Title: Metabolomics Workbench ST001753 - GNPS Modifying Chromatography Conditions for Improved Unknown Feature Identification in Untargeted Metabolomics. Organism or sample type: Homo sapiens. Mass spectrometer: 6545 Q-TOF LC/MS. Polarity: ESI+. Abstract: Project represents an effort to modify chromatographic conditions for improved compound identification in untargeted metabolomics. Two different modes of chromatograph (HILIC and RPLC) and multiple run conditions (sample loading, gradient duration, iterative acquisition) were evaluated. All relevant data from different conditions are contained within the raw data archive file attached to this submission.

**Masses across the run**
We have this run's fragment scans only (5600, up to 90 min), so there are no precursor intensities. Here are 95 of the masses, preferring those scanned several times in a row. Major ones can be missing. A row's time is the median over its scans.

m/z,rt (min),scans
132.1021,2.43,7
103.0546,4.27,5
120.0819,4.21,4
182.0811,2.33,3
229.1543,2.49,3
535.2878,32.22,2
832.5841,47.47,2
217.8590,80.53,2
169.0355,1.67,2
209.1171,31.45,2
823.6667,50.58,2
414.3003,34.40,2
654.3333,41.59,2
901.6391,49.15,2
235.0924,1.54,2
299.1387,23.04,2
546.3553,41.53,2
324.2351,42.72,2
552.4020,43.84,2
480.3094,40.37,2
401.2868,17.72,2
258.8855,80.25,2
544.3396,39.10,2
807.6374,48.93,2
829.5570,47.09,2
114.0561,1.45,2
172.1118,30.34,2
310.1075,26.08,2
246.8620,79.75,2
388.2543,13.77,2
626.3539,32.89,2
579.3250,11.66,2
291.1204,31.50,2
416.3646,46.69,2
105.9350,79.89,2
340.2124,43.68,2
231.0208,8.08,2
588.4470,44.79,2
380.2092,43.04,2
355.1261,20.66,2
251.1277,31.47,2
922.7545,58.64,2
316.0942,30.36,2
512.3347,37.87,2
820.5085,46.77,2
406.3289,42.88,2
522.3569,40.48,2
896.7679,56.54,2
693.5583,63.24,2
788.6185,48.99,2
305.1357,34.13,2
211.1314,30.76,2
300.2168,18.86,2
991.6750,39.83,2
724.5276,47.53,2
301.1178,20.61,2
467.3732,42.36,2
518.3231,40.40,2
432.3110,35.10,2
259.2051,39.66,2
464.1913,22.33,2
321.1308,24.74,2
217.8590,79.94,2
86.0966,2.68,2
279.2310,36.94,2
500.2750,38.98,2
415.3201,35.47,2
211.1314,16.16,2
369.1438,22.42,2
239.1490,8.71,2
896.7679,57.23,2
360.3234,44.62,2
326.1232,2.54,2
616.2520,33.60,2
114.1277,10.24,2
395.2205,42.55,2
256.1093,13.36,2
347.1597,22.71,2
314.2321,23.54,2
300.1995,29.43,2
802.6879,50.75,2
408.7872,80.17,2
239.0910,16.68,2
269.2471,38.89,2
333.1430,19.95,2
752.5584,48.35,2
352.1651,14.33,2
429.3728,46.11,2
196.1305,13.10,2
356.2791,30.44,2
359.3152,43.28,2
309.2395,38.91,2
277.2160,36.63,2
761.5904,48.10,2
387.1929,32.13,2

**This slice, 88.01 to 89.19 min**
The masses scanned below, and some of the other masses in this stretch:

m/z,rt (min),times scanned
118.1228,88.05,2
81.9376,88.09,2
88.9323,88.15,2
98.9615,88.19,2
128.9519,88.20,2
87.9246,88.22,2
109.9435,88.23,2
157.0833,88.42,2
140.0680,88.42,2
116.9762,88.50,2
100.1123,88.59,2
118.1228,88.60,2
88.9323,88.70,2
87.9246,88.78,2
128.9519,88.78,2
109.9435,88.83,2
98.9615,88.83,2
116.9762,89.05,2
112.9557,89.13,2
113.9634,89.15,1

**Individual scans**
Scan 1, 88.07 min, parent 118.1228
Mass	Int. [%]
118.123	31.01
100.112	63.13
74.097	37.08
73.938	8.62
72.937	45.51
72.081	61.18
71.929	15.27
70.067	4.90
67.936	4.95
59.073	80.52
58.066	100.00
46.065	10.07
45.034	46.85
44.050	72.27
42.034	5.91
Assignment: [M+H]+ of C6H15NO, probably N,N-Diethylethanolamine, CCN(CC)CCO. Estimated probability 0.78.
Annotated peaks: 118.123 = precursor; 100.112 = C6H14N+ loss of H2O; 74.097 = C4H12N+ loss of C2H4O; 72.081 = C4H10N+ loss of C2H6O; 58.066 = C3H8N+ loss of C3H8O; 46.065 = C2H8N+ loss of C4H8O; 45.034 = C2H5O+ loss of C4H11N; 44.050 = C2H6N+ loss of C4H10O; 42.034 = C2H4N+
Possible structures for C6H15NO [M+H]+ (probability): N,N-Diethylethanolamine, CCN(CC)CCO (0.78); not listed (0.22)

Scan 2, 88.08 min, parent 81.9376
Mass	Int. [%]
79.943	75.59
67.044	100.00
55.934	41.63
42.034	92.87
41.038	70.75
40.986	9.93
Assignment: No confident match or formula.

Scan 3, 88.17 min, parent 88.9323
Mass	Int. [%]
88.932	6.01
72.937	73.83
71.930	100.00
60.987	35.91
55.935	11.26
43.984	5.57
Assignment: Reads as inorganic or metal-containing ion. Estimated probability 0.80.

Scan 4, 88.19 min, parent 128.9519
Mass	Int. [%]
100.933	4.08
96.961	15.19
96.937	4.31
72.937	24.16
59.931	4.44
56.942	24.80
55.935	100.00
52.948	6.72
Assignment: Reads as inorganic or metal-containing ion. Estimated probability 0.80.

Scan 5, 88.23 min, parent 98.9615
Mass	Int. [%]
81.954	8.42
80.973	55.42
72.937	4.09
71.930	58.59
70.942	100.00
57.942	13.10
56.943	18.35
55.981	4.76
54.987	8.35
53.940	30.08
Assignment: Reads as inorganic or metal-containing ion. Estimated probability 0.80.

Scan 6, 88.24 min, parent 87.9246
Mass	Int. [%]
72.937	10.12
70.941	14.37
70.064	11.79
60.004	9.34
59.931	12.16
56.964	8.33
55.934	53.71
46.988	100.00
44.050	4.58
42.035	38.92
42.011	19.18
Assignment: Reads as inorganic or metal-containing ion. Estimated probability 0.80.

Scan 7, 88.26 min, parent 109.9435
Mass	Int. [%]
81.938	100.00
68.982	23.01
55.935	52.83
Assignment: Reads as inorganic or metal-containing ion. Estimated probability 0.80.

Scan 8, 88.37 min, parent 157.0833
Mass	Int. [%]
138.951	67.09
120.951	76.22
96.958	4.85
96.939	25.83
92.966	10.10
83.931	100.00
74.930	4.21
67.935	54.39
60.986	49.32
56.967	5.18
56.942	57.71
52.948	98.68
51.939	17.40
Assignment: Reads as inorganic or metal-containing ion. Estimated probability 0.80.

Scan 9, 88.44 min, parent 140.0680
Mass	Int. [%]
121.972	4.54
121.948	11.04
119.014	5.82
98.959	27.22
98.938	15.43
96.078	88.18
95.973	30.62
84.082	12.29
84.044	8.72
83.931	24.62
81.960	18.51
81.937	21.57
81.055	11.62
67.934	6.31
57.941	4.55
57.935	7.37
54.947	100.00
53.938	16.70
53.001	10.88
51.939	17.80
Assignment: Ion formula probably C5H11NNaO2+. This spectrum alone may not be enough to confirm it. Much of the strong signal is not assigned to this ion.

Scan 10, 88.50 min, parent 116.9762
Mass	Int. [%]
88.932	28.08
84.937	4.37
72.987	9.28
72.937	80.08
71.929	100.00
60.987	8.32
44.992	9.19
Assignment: Reads as inorganic or metal-containing ion. Estimated probability 0.80.

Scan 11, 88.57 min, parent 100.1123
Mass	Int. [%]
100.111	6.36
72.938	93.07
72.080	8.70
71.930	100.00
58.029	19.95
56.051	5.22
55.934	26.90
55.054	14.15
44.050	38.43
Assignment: C6H14N+; most likely C6H13N as [M+H]+. No structure assigned. Much of the strong signal is not assigned to this ion.

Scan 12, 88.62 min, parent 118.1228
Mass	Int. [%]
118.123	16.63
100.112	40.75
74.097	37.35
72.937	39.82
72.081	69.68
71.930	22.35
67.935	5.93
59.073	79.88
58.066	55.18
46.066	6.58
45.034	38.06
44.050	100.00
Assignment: Likely N,N-Diethylethanolamine, CCN(CC)CCO or a close isomer (C6H15NO, [M+H]+). Estimated probability 0.71. Likely class: Organonitrogen compounds.
Annotated peaks: 118.123 = precursor; 100.112 = C6H14N+ loss of H2O; 74.097 = C4H12N+ loss of C2H4O; 72.081 = C4H10N+ loss of C2H6O; 58.066 = C3H8N+ loss of C3H8O; 46.066 = C2H8N+ loss of C4H8O; 45.034 = C2H5O+ loss of C4H11N; 44.050 = C2H6N+ loss of C4H10O
Possible structures for C6H15NO [M+H]+ (probability): N,N-Diethylethanolamine, CCN(CC)CCO (0.42); not listed (0.58)

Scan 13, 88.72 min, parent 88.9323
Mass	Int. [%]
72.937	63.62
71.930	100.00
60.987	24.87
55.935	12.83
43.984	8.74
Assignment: Reads as inorganic or metal-containing ion. Estimated probability 0.80.

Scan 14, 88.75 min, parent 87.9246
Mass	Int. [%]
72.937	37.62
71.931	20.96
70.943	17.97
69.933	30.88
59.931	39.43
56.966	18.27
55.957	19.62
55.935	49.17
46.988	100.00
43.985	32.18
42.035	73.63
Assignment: Reads as inorganic or metal-containing ion. Estimated probability 0.80.

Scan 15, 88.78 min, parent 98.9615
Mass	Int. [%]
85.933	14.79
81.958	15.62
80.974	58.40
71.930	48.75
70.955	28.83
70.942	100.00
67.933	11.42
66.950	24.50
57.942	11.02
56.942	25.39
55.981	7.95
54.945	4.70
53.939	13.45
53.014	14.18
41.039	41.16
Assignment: Reads as inorganic or metal-containing ion. Estimated probability 0.80.

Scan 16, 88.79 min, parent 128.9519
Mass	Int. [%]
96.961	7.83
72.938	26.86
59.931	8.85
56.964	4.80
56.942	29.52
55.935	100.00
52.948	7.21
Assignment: Reads as inorganic or metal-containing ion. Estimated probability 0.80.

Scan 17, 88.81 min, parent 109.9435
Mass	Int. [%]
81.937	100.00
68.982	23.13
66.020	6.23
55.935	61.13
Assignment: Reads as inorganic or metal-containing ion. Estimated probability 0.80.

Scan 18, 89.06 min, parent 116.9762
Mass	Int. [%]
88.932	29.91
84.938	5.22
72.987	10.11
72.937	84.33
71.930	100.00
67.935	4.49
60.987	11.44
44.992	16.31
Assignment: Reads as inorganic or metal-containing ion. Estimated probability 0.80.

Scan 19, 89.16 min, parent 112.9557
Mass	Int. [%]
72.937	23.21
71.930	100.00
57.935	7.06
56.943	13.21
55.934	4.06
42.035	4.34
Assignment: Reads as inorganic or metal-containing ion. Estimated probability 0.80.

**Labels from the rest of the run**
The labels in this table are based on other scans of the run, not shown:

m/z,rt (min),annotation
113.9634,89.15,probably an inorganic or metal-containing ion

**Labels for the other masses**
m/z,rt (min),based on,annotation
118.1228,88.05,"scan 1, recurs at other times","likely N,N-Diethylethanolamine, C6H15NO [M+H]+, usually a lab contaminant (perhaps background, or a peak's tail)"
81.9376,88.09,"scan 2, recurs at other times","unknown (perhaps background, or a peak's tail)"
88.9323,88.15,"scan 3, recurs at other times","probably an inorganic or metal-containing ion (perhaps background, or a peak's tail)"
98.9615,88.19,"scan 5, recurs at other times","probably an inorganic or metal-containing ion (perhaps background, or a peak's tail)"
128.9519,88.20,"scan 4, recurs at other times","probably an inorganic or metal-containing ion (perhaps background, or a peak's tail)"
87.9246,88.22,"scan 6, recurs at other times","probably an inorganic or metal-containing ion (perhaps background, or a peak's tail)"
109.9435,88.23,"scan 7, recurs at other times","probably an inorganic or metal-containing ion (perhaps background, or a peak's tail)"
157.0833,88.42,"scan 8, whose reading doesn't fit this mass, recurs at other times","unknown (perhaps background, or a peak's tail)"
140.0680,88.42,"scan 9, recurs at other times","tentatively C5H11NNaO2+ (the spectrum may be mixed) (perhaps background, or a peak's tail)"
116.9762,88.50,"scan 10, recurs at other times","probably an inorganic or metal-containing ion (perhaps background, or a peak's tail)"
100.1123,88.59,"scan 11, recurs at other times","probably C6H13N [M+H]+ (the spectrum may be mixed) (perhaps background, or a peak's tail)"
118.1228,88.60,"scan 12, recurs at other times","likely N,N-Diethylethanolamine or an isomer, C6H15NO [M+H]+, usually a lab contaminant (perhaps background, or a peak's tail)"
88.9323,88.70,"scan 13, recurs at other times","probably an inorganic or metal-containing ion (perhaps background, or a peak's tail)"
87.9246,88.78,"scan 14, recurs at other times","probably an inorganic or metal-containing ion (perhaps background, or a peak's tail)"
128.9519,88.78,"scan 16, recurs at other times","probably an inorganic or metal-containing ion (perhaps background, or a peak's tail)"
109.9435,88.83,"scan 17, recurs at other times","probably an inorganic or metal-containing ion (perhaps background, or a peak's tail)"
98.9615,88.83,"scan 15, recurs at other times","probably an inorganic or metal-containing ion (perhaps background, or a peak's tail)"
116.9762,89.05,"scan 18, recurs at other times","probably an inorganic or metal-containing ion (perhaps background, or a peak's tail)"
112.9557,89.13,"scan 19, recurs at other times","probably an inorganic or metal-containing ion (perhaps background, or a peak's tail)"